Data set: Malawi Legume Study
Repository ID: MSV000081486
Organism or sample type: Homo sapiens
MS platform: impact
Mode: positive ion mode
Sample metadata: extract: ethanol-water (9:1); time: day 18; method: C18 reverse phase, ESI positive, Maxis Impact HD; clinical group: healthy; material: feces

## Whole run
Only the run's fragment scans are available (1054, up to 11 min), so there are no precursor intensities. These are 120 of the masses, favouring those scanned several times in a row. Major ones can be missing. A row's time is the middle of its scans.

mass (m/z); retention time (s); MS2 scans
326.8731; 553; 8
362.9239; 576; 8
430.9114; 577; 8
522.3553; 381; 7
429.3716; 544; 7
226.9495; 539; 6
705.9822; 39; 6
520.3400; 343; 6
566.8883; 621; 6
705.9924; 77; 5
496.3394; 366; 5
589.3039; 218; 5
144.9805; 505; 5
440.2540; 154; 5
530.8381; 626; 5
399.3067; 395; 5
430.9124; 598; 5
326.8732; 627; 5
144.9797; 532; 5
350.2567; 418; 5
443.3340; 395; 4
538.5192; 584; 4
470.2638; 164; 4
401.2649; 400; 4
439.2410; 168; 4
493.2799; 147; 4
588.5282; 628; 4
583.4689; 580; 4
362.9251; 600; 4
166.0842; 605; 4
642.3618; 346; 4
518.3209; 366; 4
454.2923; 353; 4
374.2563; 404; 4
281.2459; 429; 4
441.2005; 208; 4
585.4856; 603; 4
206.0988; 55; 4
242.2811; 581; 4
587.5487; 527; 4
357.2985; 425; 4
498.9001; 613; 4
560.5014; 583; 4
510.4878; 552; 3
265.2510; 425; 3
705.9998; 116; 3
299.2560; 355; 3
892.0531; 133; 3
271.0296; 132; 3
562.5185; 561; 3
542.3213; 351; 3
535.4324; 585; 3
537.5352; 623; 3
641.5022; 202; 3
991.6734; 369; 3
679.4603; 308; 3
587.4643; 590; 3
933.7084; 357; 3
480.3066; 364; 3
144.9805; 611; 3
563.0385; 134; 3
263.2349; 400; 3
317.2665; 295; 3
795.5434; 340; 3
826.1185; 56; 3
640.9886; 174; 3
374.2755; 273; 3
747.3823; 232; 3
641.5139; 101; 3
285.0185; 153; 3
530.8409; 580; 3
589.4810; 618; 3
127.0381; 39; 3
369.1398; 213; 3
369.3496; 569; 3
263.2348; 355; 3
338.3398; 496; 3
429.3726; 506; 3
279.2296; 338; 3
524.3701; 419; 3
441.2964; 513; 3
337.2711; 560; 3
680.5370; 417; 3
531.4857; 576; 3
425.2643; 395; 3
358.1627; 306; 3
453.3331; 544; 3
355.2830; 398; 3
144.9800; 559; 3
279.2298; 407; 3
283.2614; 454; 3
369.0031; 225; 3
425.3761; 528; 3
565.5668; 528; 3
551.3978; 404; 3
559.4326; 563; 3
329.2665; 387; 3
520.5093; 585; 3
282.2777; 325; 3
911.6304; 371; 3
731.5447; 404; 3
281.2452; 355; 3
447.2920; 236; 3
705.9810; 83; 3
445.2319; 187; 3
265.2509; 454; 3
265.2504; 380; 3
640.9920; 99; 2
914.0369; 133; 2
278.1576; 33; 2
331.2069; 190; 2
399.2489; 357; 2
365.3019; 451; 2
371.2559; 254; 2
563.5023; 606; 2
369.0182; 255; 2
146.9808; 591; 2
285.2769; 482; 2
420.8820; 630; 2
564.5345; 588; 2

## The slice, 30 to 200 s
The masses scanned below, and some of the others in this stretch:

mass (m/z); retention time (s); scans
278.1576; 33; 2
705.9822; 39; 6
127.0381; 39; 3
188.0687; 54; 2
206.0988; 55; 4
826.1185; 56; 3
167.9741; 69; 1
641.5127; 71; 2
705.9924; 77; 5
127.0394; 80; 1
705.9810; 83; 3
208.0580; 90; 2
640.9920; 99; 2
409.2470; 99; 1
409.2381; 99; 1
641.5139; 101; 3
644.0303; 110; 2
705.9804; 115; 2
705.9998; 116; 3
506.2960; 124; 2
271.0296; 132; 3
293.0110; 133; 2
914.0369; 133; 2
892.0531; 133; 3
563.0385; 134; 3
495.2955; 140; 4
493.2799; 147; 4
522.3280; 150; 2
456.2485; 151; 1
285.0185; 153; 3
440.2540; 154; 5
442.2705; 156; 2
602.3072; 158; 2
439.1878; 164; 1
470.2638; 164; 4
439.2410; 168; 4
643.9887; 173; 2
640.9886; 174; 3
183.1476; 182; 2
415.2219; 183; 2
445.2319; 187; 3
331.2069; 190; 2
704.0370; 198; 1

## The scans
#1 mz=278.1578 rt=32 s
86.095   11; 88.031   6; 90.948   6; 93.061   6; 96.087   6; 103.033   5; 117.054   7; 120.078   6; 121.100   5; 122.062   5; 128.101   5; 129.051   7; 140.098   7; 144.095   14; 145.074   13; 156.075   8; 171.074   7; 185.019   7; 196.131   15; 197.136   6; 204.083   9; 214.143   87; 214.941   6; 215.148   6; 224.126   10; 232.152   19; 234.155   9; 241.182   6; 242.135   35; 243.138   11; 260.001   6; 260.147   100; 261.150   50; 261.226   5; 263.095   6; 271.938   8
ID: Ion formula probably C12H24NO6+. This scan alone may not settle the call.
Peak formulas, by exact mass:
- 86.095 C5H12N+
- 117.054 C5H9O3+
- 121.100 C9H13+
- 196.131 C11H18NO2+
- 214.143 C11H20NO3+
- 224.126 C12H18NO3+
- 232.152 C11H22NO4+
- 260.147 C12H22NO5+

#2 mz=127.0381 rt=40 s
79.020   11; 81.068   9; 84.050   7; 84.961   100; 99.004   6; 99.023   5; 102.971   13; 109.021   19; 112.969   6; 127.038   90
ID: Ion formula probably C6H7O3+. This scan alone may not settle the call. Some main peaks are unassigned, so the spectrum may be mixed.

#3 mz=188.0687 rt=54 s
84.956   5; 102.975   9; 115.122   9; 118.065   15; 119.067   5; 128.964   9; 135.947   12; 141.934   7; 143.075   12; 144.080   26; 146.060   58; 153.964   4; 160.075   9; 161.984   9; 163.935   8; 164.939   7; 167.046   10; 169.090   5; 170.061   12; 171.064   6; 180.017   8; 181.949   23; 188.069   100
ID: Fragments with one fitting formula: 144.080 C10H10N+, 118.065 C8H8N+.

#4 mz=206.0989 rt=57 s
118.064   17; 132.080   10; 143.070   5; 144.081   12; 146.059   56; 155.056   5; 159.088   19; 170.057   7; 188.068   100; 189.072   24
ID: Fragments with one fitting formula: 144.081 C10H10N+, 132.080 C9H10N+, 118.064 C8H8N+.

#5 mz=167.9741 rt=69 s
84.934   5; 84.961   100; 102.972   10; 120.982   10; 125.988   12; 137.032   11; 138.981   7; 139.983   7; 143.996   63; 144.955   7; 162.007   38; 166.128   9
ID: Likely inorganic or metal-containing ion.

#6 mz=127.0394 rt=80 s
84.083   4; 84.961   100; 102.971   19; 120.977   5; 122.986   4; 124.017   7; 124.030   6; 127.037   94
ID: Likely inorganic or metal-containing ion.

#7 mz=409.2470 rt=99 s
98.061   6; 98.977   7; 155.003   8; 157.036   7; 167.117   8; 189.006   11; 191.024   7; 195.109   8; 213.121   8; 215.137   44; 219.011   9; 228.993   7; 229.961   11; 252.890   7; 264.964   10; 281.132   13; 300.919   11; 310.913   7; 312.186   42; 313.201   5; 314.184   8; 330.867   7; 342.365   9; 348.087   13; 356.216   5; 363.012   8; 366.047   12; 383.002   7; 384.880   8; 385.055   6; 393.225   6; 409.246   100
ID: Ion formula probably C20H33N4O5+. This scan alone may not settle the call.

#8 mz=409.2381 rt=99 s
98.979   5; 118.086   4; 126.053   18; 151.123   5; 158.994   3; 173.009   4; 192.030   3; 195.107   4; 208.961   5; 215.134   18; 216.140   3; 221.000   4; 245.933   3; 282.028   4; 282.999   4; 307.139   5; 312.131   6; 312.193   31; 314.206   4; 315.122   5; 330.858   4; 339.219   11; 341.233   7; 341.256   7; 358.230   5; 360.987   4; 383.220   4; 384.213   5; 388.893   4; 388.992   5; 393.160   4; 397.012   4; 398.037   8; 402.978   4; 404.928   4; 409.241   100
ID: Fragments with one fitting formula: 151.123 C9H15N2+, 118.086 C5H12NO2+.

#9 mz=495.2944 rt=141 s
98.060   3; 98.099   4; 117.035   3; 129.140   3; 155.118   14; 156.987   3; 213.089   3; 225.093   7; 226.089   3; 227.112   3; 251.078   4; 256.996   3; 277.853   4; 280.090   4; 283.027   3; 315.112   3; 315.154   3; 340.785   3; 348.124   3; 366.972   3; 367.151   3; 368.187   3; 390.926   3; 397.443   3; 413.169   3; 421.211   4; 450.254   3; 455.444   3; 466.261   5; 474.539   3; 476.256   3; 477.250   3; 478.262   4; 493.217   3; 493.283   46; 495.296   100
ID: Ion formula probably C28H39N4O4+. This scan alone may not settle the call.

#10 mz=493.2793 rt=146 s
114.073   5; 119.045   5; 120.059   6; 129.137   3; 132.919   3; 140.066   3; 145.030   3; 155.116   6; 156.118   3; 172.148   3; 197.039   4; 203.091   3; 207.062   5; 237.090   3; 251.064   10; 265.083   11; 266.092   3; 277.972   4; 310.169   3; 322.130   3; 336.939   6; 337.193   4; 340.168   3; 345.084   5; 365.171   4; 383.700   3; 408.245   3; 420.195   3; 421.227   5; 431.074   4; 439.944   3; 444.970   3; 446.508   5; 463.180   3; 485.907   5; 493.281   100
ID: Ion formula probably C28H37N4O4+. This scan alone may not settle the call.

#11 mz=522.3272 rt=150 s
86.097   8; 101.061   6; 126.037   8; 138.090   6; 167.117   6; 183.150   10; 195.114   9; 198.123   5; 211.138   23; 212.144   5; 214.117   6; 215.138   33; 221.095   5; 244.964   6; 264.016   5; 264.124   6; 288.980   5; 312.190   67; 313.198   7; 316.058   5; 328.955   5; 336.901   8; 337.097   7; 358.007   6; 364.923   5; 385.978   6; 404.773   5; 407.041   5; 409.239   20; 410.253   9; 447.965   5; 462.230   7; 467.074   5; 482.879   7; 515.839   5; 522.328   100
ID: Likely formula C26H43N5O6 ([M+H]+, ion C26H44N5O6+). This scan alone may not settle the call.
Peak formulas, by exact mass:
- 86.097 C5H12N+
- 138.090 C8H12NO+
- 167.117 C9H15N2O+
- 198.123 C9H16N3O2+
- 211.138 C6H19N4O4+
- 214.117 C9H16N3O3+
- 215.138 C10H19N2O3+
- 221.095 C16H13O+
- 312.190 C15H26N3O4+
- 522.328 C26H44N5O6+ (precursor)
Structure candidates for C26H43N5O6 [M+H]+, most likely first:
- CCC(C)C(N)C(=O)N1CCCC1C(=O)N1CCCC1C(=O)N1CCCC1C(=O)NC(C(=O)O)C(C)C (in silico) 7%
- CC(C)CC(N)C(=O)N1CCCC1C(=O)N1CCCC1C(=O)N1CCCC1C(=O)NC(C(=O)O)C(C)C (in silico) 6%
- other 87%

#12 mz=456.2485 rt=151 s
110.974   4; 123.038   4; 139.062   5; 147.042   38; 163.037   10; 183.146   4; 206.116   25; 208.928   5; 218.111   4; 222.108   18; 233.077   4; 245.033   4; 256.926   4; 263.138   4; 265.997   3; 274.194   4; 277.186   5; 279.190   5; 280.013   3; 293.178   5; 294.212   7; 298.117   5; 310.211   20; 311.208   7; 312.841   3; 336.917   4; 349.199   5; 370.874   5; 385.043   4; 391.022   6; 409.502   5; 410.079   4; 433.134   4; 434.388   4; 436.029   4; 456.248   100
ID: Likely formula C25H33N3O5 ([M+H]+, ion C25H34N3O5+).
Peak formulas, by exact mass:
- 206.116 C12H16NO2+
- 222.108 C7H16N3O5+
- 263.138 C14H19N2O3+
- 279.190 C12H27N2O5+
- 298.117 C16H16N3O3+
- 310.211 C16H28N3O3+
- 349.199 C20H29O5+
- 456.248 C25H34N3O5+ (precursor)
Structure candidates for C25H33N3O5 [M+H]+, most likely first:
- O=C(C=Cc1ccc(O)cc1)NCCCCNCCCNC(=O)CCc1ccc(O)c(O)c1 (in silico) 9%
- O=C(C=Cc1ccc(O)c(O)c1)NCCCCNCCCNC(=O)CCc1ccc(O)cc1 (in silico) 9%
- NCCCNCCCCN(C(=O)C=Cc1ccc(O)cc1)C(=O)CCc1ccc(O)c(O)c1 6%
- other 76%

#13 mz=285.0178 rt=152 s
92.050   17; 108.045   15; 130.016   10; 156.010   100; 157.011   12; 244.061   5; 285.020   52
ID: Fragments with one fitting formula: 108.045 C6H6NO+, 92.050 C6H6N+.

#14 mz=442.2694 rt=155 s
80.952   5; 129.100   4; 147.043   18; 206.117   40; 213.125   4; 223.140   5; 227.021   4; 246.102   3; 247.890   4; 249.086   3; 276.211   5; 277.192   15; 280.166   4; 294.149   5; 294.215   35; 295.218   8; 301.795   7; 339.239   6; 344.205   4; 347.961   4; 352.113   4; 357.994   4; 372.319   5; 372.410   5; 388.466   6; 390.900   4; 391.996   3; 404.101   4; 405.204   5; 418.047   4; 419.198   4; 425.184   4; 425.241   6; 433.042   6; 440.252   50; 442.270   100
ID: Ion formula probably C25H36N3O4+. This scan alone may not settle the call.
Peak formulas, by exact mass:
- 147.043 C9H7O2+
- 206.117 C12H16NO2+
- 249.086 C12H13N2O4+
- 277.192 C21H25+
- 294.149 C19H20NO2+
- 294.215 C16H28N3O2+
- 425.241 C25H33N2O4+
- 442.270 C25H36N3O4+ (precursor)

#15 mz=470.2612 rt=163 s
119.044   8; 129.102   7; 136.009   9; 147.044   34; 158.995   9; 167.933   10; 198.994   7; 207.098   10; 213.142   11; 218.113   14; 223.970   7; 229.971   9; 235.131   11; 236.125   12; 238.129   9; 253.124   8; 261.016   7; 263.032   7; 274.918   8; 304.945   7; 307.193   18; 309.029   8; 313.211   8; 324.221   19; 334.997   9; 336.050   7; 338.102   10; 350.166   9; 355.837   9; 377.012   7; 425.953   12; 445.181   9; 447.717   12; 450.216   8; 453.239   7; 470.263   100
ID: Ion formula probably C26H36N3O5+. This scan alone may not settle the call.

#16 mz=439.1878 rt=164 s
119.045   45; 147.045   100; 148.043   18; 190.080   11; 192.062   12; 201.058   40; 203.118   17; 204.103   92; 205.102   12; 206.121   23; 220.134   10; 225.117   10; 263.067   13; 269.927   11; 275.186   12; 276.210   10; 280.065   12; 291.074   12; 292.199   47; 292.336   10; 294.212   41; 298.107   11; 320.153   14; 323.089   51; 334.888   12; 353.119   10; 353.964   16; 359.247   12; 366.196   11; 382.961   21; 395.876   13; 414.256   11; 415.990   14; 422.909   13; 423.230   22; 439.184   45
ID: Ion formula probably C24H27N2O6+. This scan alone may not settle the call.

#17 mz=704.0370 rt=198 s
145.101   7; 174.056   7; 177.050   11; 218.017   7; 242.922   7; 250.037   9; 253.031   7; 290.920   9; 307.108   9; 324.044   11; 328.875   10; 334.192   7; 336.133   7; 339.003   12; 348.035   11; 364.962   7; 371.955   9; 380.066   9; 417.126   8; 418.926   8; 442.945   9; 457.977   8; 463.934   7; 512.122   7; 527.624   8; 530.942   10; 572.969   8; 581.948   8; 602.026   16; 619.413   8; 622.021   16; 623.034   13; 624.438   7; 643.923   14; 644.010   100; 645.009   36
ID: Losses from the precursor: C2H4O2 to 644.010. Fragments with one fitting formula: 145.101 C11H13+.

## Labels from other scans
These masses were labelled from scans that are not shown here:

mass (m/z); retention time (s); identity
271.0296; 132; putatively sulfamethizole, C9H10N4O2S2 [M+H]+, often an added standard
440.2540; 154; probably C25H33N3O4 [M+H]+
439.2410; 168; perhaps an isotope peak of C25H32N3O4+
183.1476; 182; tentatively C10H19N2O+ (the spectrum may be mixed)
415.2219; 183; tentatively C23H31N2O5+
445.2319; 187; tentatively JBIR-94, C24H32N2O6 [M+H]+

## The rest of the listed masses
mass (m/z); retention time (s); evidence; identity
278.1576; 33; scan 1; tentatively C12H24NO6+
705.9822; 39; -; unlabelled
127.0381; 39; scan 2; tentatively C6H7O3+ (the spectrum may be mixed)
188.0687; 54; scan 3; unlabelled
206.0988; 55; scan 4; unlabelled
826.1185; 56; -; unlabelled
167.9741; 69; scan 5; probably an inorganic or metal-containing ion
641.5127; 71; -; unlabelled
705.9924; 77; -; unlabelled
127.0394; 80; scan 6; probably an inorganic or metal-containing ion
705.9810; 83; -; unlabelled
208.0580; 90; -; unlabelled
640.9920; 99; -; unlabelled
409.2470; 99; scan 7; tentatively C20H33N4O5+
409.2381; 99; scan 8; unlabelled
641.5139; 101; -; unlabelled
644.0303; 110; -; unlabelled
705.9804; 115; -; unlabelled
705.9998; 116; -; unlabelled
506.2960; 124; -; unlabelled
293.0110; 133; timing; probably [M+Na]+ of the molecule that gives 271.0296 (putatively sulfamethizole), often an added standard
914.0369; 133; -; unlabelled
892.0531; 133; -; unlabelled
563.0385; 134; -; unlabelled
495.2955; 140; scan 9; tentatively C28H39N4O4+
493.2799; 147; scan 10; tentatively C28H37N4O4+
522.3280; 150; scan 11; probably C26H43N5O6 [M+H]+
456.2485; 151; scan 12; probably C25H33N3O5 [M+H]+
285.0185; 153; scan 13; unlabelled
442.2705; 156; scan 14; tentatively C25H36N3O4+
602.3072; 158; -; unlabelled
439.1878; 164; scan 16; tentatively C24H27N2O6+
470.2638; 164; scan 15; tentatively C26H36N3O5+
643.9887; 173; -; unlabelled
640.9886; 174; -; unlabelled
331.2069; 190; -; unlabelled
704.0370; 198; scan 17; unlabelled

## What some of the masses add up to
- At 132 s, 2 masses probably come from one molecule, putatively sulfamethizole (C9H10N4O2S2), often an added standard: 271.0296 [M+H]+ and 293.0110 [M+Na]+.